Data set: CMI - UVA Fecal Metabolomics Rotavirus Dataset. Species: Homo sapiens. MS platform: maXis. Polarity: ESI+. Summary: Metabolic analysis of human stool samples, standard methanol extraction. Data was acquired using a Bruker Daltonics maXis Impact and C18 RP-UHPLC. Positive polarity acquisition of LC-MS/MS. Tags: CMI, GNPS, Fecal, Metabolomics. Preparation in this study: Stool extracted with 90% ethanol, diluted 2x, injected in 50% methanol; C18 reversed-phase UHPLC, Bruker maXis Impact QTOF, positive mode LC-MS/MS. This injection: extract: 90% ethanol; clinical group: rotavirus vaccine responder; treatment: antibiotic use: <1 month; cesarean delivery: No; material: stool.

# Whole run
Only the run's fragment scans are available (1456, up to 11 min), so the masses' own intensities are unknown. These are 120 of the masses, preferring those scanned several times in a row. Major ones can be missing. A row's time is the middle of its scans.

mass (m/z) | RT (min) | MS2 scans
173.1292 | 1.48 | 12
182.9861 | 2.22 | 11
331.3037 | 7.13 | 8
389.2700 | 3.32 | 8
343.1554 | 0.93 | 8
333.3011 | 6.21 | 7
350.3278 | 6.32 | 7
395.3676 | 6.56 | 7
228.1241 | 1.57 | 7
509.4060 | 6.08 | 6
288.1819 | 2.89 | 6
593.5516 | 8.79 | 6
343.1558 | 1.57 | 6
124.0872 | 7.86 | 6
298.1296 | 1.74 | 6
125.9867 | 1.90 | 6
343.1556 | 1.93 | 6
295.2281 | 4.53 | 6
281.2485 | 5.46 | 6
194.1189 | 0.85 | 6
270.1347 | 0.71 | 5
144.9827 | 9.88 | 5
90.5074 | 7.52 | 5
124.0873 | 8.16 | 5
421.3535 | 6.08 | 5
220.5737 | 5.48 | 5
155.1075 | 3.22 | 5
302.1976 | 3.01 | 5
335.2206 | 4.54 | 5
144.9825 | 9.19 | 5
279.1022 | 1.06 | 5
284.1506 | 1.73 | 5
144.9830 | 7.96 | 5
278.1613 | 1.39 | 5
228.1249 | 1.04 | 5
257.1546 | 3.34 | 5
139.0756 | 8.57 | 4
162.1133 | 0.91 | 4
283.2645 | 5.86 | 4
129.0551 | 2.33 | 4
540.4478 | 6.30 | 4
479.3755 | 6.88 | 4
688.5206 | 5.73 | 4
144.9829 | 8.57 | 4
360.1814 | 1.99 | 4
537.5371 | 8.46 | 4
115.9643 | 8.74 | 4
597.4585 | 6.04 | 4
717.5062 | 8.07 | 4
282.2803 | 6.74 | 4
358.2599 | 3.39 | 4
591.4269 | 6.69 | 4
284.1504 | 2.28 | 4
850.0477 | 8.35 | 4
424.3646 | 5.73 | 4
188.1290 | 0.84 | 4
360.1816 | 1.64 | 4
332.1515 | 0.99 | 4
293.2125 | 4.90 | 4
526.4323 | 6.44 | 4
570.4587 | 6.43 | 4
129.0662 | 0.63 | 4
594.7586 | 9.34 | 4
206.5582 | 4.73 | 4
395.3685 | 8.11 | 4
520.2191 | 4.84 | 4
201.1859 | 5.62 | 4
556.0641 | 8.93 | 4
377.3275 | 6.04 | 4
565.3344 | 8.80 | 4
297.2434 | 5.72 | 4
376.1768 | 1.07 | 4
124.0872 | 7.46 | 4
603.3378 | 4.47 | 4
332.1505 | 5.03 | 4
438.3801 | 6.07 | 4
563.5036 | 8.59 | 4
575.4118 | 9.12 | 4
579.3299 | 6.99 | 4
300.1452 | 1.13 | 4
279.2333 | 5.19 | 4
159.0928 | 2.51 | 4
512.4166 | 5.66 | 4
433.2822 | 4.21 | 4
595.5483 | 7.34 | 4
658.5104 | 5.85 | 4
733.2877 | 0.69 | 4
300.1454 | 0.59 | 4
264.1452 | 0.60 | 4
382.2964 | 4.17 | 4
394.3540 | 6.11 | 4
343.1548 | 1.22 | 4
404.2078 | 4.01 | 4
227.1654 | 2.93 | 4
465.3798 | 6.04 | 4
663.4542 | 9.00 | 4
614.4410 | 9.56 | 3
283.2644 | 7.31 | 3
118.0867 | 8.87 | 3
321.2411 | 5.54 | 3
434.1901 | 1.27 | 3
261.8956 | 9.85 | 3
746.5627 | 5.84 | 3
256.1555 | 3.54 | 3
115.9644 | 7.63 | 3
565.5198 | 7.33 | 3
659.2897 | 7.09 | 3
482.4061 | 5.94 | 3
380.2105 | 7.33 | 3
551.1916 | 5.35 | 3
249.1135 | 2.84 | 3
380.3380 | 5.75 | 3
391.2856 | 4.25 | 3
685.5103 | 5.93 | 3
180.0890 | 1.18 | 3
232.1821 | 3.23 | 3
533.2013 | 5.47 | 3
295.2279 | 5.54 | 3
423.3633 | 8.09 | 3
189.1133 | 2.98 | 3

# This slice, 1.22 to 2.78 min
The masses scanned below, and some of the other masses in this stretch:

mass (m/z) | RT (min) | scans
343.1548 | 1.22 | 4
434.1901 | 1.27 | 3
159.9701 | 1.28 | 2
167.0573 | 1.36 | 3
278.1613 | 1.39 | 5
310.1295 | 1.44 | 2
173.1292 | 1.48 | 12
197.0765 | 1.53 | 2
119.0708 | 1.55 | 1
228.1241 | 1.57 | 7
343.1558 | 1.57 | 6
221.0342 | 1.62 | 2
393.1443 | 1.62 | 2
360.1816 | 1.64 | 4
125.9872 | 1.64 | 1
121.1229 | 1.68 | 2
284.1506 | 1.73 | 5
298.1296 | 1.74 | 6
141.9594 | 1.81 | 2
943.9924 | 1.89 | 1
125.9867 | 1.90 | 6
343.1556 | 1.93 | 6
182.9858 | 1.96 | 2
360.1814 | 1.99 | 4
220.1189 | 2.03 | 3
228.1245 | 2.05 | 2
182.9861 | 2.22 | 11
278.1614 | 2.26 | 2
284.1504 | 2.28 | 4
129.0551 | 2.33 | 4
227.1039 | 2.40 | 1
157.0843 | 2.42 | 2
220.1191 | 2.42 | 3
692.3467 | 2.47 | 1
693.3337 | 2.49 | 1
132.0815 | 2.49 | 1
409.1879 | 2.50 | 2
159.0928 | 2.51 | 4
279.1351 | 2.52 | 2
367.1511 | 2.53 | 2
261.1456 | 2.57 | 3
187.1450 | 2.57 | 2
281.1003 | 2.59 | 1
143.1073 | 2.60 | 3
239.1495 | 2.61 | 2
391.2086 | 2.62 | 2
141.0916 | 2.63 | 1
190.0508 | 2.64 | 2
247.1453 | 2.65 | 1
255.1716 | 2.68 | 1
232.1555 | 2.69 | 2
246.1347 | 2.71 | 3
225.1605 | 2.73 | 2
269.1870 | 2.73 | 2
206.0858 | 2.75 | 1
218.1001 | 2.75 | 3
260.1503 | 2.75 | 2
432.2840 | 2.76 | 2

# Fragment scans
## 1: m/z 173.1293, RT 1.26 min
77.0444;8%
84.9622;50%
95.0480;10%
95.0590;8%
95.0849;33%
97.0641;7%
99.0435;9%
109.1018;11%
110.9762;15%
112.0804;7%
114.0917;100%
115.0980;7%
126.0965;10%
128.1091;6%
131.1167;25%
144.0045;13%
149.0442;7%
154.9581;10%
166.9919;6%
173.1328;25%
C8H17N2O2+; most likely C8H16N2O2 as [M+H]+. No structure assigned.
Ranked candidates for C8H16N2O2 [M+H]+:
N-(4-acetamidobutyl)acetamide, CC(=O)NCCCCNC(C)=O (13%)
6-acetamidohexanamide, CC(=O)NCCCCCC(N)=O (4%)
CCNC(=O)CCCNC(C)=O (in silico) (3%)
not listed (80%)
Annotated peaks:
95.0849 C7H11+ loss of CH6N2O2
97.0641 C6H9O+ loss of C2H8N2O
99.0435 C5H7O2+ loss of C3H10N2
114.0917 C6H12NO+ loss of C2H5NO

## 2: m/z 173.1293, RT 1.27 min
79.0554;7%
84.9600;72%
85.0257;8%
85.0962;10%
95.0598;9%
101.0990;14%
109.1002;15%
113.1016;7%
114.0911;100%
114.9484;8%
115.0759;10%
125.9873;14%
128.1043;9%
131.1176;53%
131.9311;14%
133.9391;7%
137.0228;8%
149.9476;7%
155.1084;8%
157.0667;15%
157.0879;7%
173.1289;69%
C8H17N2O2+; most likely C8H16N2O2 as [M+H]+. No structure assigned.

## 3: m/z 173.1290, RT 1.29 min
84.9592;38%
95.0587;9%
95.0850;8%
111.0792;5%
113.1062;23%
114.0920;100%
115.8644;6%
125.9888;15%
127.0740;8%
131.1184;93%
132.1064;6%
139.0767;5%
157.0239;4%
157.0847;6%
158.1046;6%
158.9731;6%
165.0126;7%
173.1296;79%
C8H17N2O2+; most likely C8H16N2O2 as [M+H]+. No structure assigned. This scan alone may not settle the call.
Annotated peaks:
95.0850 C7H11+ loss of CH6N2O2
114.0920 C6H12NO+ loss of C2H5NO
131.1184 C6H15N2O+ loss of C2H2O
173.1296 precursor

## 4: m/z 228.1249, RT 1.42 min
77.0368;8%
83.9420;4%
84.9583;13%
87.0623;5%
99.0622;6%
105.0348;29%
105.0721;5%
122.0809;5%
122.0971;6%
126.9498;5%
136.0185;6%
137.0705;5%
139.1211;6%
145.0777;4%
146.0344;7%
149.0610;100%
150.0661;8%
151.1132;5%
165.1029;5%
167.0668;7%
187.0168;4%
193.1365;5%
Ion formula probably C11H18NO4+. Class: Benzene and substituted derivatives.
Ranked candidates for C11H14O4 [M+NH4]+:
2-(2-Hydroxyethoxy)ethyl benzoate, O=C(OCCOCCO)c1ccccc1 (38%)
2-(methoxymethoxy)ethyl benzoate, COCOCCOC(=O)c1ccccc1 (13%)
not listed (49%)
Annotated peaks:
105.0348 C7H5O+
149.0610 C9H9O2+
151.1132 C10H15O+ loss of CH3NO3

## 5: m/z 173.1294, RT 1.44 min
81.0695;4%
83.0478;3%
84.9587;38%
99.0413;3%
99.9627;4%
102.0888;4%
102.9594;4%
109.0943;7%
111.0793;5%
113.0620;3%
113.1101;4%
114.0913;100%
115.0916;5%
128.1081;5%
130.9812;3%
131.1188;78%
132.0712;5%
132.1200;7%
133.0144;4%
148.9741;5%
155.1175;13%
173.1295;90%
[M+H]+ of C8H16N2O2; best candidate, uncertain: N-(4-acetamidobutyl)acetamide, CC(=O)NCCCCNC(C)=O.
Ranked candidates for C8H16N2O2 [M+H]+:
N-(4-acetamidobutyl)acetamide, CC(=O)NCCCCNC(C)=O (63%)
not listed (37%)
Annotated peaks:
114.0913 C6H12NO+ loss of C2H5NO
128.1081 C7H14NO+ loss of CH3NO
131.1188 C6H15N2O+ loss of C2H2O
155.1175 C8H15N2O+ loss of H2O
173.1295 precursor

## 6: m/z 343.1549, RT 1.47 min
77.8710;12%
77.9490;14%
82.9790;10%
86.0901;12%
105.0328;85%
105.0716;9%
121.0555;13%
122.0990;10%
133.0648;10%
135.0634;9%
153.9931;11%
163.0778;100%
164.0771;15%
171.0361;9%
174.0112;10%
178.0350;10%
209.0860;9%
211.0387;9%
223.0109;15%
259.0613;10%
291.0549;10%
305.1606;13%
The ion is C20H23O5+. Much of the strong signal is not assigned to this ion.

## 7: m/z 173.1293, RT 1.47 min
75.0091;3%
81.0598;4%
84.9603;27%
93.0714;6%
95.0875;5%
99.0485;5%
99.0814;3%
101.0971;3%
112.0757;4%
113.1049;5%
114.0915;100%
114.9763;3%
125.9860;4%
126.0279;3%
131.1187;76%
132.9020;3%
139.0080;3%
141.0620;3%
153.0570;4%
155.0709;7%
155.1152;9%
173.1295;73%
[M+H]+ of C8H16N2O2; best candidate, uncertain: N-(4-acetamidobutyl)acetamide, CC(=O)NCCCCNC(C)=O.
Ranked candidates for C8H16N2O2 [M+H]+:
N-(4-acetamidobutyl)acetamide, CC(=O)NCCCCNC(C)=O (63%)
not listed (37%)
Annotated peaks:
114.0915 C6H12NO+ loss of C2H5NO
131.1187 C6H15N2O+ loss of C2H2O
173.1295 precursor

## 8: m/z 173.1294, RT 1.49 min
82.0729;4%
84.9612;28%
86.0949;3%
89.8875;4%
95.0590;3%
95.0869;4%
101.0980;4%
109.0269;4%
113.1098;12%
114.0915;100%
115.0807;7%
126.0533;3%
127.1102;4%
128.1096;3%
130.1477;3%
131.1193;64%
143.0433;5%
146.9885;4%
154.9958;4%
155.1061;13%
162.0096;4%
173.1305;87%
C8H17N2O2+; most likely C8H16N2O2 as [M+H]+. No structure assigned. This scan alone may not settle the call.
Annotated peaks:
114.0915 C6H12NO+ loss of C2H5NO
131.1193 C6H15N2O+ loss of C2H2O
173.1305 precursor

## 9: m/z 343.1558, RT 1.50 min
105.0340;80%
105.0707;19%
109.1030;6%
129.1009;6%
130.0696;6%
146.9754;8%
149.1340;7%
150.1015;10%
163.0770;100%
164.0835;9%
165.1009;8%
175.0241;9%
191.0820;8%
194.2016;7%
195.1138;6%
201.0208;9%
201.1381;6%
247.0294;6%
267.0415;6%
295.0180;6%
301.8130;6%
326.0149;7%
Likely Di(propylene glycol) dibenzoate, CC(COCC(C)OC(=O)c1ccccc1)OC(=O)c1ccccc1 or a close isomer (C20H22O5, [M+H]+).
Ranked candidates for C20H22O5 [M+H]+:
Di(propylene glycol) dibenzoate, CC(COCC(C)OC(=O)c1ccccc1)OC(=O)c1ccccc1 (43%)
2-(2-benzoyloxypropoxy)propyl benzoate, CC(COC(=O)c1ccccc1)OCC(C)OC(=O)c1ccccc1 (21%)
3-(3-benzoyloxypropoxy)propyl benzoate, O=C(OCCCOCCCOC(=O)c1ccccc1)c1ccccc1 (10%)
not listed (26%)
Annotated peaks:
105.0340 C7H5O+
105.0707 C8H9+
149.1340 C11H17+
163.0770 C10H11O2+

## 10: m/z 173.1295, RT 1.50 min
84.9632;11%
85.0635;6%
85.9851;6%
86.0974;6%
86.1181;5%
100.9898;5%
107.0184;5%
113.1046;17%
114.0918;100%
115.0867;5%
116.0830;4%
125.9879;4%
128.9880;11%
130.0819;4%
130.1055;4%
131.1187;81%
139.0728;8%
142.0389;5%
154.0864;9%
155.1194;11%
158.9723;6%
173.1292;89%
[M+H]+ of C8H16N2O2; best candidate, uncertain: N-(4-acetamidobutyl)acetamide, CC(=O)NCCCCNC(C)=O.
Ranked candidates for C8H16N2O2 [M+H]+:
N-(4-acetamidobutyl)acetamide, CC(=O)NCCCCNC(C)=O (62%)
not listed (38%)
Annotated peaks:
86.0974 C5H12N+ loss of C3H5NO2
114.0918 C6H12NO+ loss of C2H5NO
115.0867 C5H11N2O+ loss of C3H6O
131.1187 C6H15N2O+ loss of C2H2O
155.1194 C8H15N2O+ loss of H2O
173.1292 precursor

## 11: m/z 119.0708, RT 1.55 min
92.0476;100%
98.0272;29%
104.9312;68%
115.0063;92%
C5H11O3+; most likely C5H10O3 as [M+H]+. No structure assigned.

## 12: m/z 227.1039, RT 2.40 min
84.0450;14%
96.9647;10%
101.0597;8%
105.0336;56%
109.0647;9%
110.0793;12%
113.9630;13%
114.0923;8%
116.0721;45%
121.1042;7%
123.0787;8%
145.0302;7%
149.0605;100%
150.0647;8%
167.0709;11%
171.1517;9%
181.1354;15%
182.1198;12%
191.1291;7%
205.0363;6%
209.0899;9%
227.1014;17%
The ion is C10H15N2O4+.
Annotated peaks:
84.0450 C4H6NO+
101.0597 C5H9O2+
105.0336 C7H5O+
109.0647 C7H9O+
114.0923 C6H12NO+
116.0721 C5H10NO2+
149.0605 C9H9O2+ loss of CH6N2O2
167.0709 C9H11O3+ loss of CH4N2O
227.1014 precursor

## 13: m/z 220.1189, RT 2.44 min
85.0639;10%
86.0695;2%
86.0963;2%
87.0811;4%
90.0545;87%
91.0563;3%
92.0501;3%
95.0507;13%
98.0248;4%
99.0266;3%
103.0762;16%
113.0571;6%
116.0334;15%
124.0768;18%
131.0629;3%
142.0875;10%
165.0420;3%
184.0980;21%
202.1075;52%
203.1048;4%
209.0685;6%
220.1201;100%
[M+H]+ of C9H17NO5. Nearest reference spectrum pantothenic acid, CC(C)(CO)C(O)C(=O)NCCC(=O)O; the fit is partial, so an isomer is as likely. Compound class: Organooxygen compounds.
Annotated peaks:
87.0811 C5H11O+
90.0545 C3H8NO2+
98.0248 C4H4NO2+
103.0762 C5H11O2+
124.0768 C7H10NO+
142.0875 C7H12NO2+ loss of C2H6O3
184.0980 C9H14NO3+ loss of 2 H2O
202.1075 C9H16NO4+ loss of H2O
220.1201 precursor

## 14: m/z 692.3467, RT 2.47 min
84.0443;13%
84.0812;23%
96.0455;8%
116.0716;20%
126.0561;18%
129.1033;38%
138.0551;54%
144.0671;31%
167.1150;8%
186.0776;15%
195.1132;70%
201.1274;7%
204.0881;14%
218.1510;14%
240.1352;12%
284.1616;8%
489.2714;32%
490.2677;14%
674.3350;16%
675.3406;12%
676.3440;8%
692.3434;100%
C28H50N7O13+; most likely C28H49N7O13 as [M+H]+. No structure assigned. Class: Carboxylic acids and derivatives.
Ranked candidates for C28H49N7O13 [M+H]+:
CC(=O)NC1C(O)OC(CO)C(O)C1OC(C)C(=O)NC(C)C(=O)NC(CCC(=O)NC(CCCCN)C(=O)NC(C)C(=O)O)C(N)=O (49%)
CC(=O)N(C(C)C(=O)NC(CCC(=O)NC(CCCCN)C(=O)NC(C)C(=O)O)C(N)=O)C1OC(CO)C(O)C(OC(C)C(=O)O)C1N (4%)
not listed (47%)
Annotated peaks:
84.0443 C4H6NO+
84.0812 C5H10N+
96.0455 C5H6NO+
116.0716 C5H10NO2+
126.0561 C6H8NO2+
129.1033 C6H13N2O+
138.0551 C7H8NO2+
167.1150 C4H15N4O3+
195.1132 C10H15N2O2+
201.1274 C14H17O+
218.1510 C9H20N3O3+
240.1352 C11H18N3O3+
490.2677 C23H40NO10+
674.3350 C28H48N7O12+ loss of H2O
692.3434 precursor

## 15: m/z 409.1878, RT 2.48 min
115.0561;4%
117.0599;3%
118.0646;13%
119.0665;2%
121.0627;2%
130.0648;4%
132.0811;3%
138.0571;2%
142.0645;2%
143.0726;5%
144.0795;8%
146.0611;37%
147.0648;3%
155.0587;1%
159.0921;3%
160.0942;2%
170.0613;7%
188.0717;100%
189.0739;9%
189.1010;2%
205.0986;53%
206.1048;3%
The ion is C22H25N4O4+.
Annotated peaks:
118.0646 C8H8N+
130.0648 C9H8N+
146.0611 C9H8NO+
170.0613 C11H8NO+
188.0717 C11H10NO2+
205.0986 C11H13N2O2+

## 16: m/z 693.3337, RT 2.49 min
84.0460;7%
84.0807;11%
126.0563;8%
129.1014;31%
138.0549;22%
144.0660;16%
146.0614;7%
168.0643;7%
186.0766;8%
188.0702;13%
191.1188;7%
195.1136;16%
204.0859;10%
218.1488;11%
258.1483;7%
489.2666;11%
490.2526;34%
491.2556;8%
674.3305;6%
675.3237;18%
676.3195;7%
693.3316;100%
C28H49N6O14+; most likely C28H48N6O14 as [M+H]+. No structure assigned.
Ranked candidates for C28H48N6O14 [M+H]+:
CC(=O)NC1C(O)OC(CO)C(O)C1OC(C)C(=O)NC(C)C(=O)NC(CCC(=O)NC(CCCCN)C(=O)NC(C)C(=O)O)C(=O)O (49%)
not listed (51%)
Annotated peaks:
84.0807 C5H10N+
126.0563 C6H8NO2+
138.0549 C7H8NO2+
144.0660 C6H10NO3+
146.0614 C9H8NO+
186.0766 C8H12NO4+
191.1188 C11H15N2O+
195.1136 C10H15N2O2+
490.2526 C20H36N5O9+
675.3237 C28H47N6O13+ loss of H2O
693.3316 precursor

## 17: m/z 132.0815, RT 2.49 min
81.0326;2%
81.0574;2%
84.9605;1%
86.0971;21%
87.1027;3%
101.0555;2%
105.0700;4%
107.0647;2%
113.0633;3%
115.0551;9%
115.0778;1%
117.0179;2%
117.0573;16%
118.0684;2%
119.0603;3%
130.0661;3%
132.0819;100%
Ion formula probably C9H10N+. Possibly formed in the source.

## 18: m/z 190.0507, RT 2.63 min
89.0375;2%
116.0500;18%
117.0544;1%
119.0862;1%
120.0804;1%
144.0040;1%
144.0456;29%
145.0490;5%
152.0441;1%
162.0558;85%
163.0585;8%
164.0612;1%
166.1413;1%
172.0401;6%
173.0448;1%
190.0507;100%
C10H7NO3, [M+H]+: Kynurenic acid or an isomer (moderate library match). O=C(O)c1cc(O)c2ccccc2n1 Alternative with the same formula: 1-oxo-1,2-dihydroisoquinoline-3-carboxylic acid (O=C(O)c1cc2ccccc2c(=O)[nH]1). Belongs to Organoheterocyclic compounds / Quinolines and derivatives.
Annotated peaks:
116.0500 C8H6N+ loss of C2H2O3
144.0456 C9H6NO+ loss of CH2O2
162.0558 C9H8NO2+ loss of CO
172.0401 C10H6NO2+ loss of H2O
190.0507 precursor

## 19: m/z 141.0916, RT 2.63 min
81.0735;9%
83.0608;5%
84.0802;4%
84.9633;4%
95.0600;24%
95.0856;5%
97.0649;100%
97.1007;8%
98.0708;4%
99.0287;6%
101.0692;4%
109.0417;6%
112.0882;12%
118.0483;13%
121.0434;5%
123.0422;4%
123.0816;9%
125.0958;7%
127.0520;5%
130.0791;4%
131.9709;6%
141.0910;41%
The ion is C8H13O2+.
Annotated peaks:
95.0856 C7H11+ loss of CH2O2
97.0649 C6H9O+ loss of C2H4O
97.1007 C7H13+ loss of CO2
123.0816 C8H11O+ loss of H2O
141.0910 precursor

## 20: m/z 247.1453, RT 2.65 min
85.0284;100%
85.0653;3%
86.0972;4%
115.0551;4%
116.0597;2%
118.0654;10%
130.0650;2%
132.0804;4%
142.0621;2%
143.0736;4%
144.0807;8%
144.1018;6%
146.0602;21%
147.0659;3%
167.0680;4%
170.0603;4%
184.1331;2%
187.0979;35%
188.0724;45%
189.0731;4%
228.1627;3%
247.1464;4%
The ion is C14H19N2O2+.
Annotated peaks:
85.0284 C4H5O2+
118.0654 C8H8N+
144.0807 C10H10N+
144.1018 C7H14NO2+
146.0602 C9H8NO+
188.0724 C11H10NO2+ loss of C3H9N
247.1464 precursor

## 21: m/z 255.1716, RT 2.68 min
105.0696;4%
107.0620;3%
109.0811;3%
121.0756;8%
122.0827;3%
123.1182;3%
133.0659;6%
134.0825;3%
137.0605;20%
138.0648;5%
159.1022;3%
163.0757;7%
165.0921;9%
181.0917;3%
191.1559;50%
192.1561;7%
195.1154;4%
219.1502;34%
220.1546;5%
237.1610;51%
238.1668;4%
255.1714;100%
Ion formula probably C13H23N2O3+.
Annotated peaks:
105.0696 C8H9+
121.0756 C7H9N2+
123.1182 C9H15+
133.0659 C9H9O+
134.0825 C5H12NO3+
137.0605 C8H9O2+
159.1022 C8H15O3+ loss of C5H8N2
163.0757 C10H11O2+
165.0921 C10H13O2+ loss of C3H10N2O
191.1559 C12H19N2+ loss of CH2O2 + H2O
219.1502 C13H19N2O+ loss of 2 H2O
237.1610 C13H21N2O2+ loss of H2O
255.1714 precursor

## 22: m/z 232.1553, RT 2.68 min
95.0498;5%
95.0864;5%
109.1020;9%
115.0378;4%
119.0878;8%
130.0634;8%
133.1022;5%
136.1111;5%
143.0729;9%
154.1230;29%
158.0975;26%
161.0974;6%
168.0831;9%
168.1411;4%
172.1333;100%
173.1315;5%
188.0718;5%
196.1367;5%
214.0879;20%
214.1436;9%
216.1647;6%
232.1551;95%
The ion is C11H22NO4+.
Annotated peaks:
95.0498 C6H7O+
95.0864 C7H11+
109.1020 C8H13+
133.1022 C10H13+
154.1230 C9H16NO+ loss of C2H6O3
161.0974 C11H13O+
172.1333 C9H18NO2+ loss of C2H4O2
214.1436 C11H20NO3+ loss of H2O
232.1551 precursor

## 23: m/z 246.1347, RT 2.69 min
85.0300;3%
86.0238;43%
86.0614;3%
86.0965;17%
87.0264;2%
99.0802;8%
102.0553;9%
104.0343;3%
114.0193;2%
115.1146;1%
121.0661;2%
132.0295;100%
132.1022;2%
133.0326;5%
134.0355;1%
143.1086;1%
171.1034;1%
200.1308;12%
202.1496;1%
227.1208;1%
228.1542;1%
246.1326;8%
C11H20NO5+; most likely C11H19NO5 as [M+H]+. No structure assigned. Class: Carboxylic acids and derivatives.
Ranked candidates for C11H19NO5 [M+H]+:
CCCCCC(=O)CC(NCC(=O)O)C(=O)O (in silico) (20%)
not listed (80%)
Annotated peaks:
86.0238 C3H4NO2+
86.0965 C5H12N+
99.0802 C6H11O+
102.0553 C4H8NO2+
132.0295 C4H6NO4+
246.1326 precursor

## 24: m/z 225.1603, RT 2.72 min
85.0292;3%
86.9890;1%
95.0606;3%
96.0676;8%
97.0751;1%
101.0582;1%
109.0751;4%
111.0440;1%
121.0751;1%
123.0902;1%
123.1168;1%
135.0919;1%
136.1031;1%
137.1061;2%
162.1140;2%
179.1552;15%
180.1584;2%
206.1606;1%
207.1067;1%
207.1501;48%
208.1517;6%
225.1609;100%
C12H21N2O2+; most likely C12H20N2O2 as [M+H]+. No structure assigned.
Ranked candidates for C12H20N2O2 [M+H]+:
8-(1-methylimidazol-2-yl)octanoic acid, Cn1ccnc1CCCCCCCC(=O)O (50%)
not listed (50%)
Annotated peaks:
85.0292 C4H5O2+
95.0606 C5H7N2+
179.1552 C11H19N2+ loss of CH2O2
207.1501 C12H19N2O+ loss of H2O
225.1609 precursor

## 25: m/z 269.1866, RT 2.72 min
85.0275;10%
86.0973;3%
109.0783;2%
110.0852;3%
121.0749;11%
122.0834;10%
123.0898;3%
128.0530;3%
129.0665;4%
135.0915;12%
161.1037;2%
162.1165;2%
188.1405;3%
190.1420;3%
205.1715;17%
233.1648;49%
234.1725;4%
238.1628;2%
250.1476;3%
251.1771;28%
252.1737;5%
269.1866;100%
Ion formula probably C14H25N2O3+.
Annotated peaks:
86.0973 C5H12N+
122.0834 C7H10N2+•
129.0665 C5H9N2O2+
135.0915 C8H11N2+
205.1715 C13H21N2+ loss of CH2O2 + H2O
233.1648 C14H21N2O+ loss of 2 H2O
251.1771 C14H23N2O2+ loss of H2O
269.1866 precursor

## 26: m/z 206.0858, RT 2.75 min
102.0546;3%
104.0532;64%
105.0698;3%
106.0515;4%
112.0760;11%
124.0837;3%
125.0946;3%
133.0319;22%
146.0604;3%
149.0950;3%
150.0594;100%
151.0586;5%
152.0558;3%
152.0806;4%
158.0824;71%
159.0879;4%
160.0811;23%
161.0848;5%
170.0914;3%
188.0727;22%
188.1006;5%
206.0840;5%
C8H15NO3S, [M+H]+, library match (level 2). SMILES C(CCSC)(NC(=O)CC)C(=O)O.
Annotated peaks:
102.0546 C4H8NO2+
104.0532 C4H10NS+
112.0760 C6H10NO+ loss of C2H6O2S
133.0319 C5H9O2S+ from *C(CCSC)C(=O)O
150.0594 C5H12NO2S+ from *NC(CCSC)C(=O)O
158.0824 C7H12NO3+ loss of CH4S
206.0840 precursor

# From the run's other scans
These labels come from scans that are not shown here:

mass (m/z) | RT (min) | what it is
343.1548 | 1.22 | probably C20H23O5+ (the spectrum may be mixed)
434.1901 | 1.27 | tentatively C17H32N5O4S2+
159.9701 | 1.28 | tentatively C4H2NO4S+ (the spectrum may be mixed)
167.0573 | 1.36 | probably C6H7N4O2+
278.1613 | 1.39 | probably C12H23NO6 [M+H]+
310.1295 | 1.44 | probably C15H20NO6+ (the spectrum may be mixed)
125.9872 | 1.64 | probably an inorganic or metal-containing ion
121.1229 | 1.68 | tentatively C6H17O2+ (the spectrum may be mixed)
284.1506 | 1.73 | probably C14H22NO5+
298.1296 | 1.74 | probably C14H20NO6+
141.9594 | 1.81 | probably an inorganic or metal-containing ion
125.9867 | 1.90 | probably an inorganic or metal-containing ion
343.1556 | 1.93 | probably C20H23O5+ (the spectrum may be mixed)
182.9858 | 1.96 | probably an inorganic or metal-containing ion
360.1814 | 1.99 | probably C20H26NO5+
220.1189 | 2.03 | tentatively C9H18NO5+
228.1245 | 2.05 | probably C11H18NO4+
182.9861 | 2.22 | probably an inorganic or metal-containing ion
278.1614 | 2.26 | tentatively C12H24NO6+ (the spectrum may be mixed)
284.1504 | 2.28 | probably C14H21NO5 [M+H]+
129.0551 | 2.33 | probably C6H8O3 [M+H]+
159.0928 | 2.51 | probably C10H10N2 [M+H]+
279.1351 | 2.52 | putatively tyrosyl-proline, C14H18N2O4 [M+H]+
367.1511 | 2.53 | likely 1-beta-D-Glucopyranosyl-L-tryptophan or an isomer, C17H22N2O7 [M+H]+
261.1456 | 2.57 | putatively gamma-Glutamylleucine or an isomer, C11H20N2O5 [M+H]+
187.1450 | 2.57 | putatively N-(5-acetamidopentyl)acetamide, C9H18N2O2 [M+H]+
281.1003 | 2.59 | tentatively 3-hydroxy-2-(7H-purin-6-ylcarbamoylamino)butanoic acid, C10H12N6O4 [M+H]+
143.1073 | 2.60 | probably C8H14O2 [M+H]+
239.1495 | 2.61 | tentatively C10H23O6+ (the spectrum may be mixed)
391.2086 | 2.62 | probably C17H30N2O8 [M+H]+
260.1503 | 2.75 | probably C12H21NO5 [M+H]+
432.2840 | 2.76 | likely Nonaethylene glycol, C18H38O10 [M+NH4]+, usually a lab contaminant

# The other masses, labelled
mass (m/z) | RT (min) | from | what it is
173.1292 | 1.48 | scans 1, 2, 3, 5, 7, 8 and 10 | tentatively N-(4-acetamidobutyl)acetamide, C8H16N2O2 [M+H]+
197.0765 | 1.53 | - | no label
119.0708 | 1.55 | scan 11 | probably C5H10O3 [M+H]+
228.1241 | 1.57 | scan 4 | tentatively C11H18NO4+
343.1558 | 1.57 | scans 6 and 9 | likely Di(propylene glycol) dibenzoate or an isomer, C20H22O5 [M+H]+, usually a lab contaminant
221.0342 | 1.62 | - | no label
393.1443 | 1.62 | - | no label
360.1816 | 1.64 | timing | probably [M+NH4]+ of the molecule that gives 343.1558 (likely Di(propylene glycol) dibenzoate or an isomer), usually a lab contaminant
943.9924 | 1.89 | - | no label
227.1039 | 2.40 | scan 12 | C10H15N2O4+
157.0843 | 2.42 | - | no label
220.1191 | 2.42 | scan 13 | tentatively pantothenic acid or an isomer, C9H17NO5 [M+H]+
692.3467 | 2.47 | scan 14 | probably C28H49N7O13 [M+H]+
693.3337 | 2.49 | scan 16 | probably C28H48N6O14 [M+H]+
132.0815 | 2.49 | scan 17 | tentatively C9H10N+
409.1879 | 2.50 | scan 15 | C22H25N4O4+
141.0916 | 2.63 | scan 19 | C8H13O2+
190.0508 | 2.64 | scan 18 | tentatively Kynurenic acid or an isomer, C10H7NO3 [M+H]+
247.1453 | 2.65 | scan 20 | C14H19N2O2+
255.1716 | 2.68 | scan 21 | tentatively C13H23N2O3+
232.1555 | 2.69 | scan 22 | C11H22NO4+
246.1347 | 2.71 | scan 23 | probably C11H19NO5 [M+H]+
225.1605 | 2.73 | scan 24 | probably C12H20N2O2 [M+H]+
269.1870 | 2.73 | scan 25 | tentatively C14H25N2O3+
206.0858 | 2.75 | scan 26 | putatively CCC(=O)NC(CCSC)C(=O)O, C8H15NO3S [M+H]+
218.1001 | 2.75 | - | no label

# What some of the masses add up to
- At 1.57 min, 2 masses probably come from one molecule, likely Di(propylene glycol) dibenzoate or an isomer (C20H22O5), usually a lab contaminant: 343.1558 [M+H]+ and 360.1816 [M+NH4]+.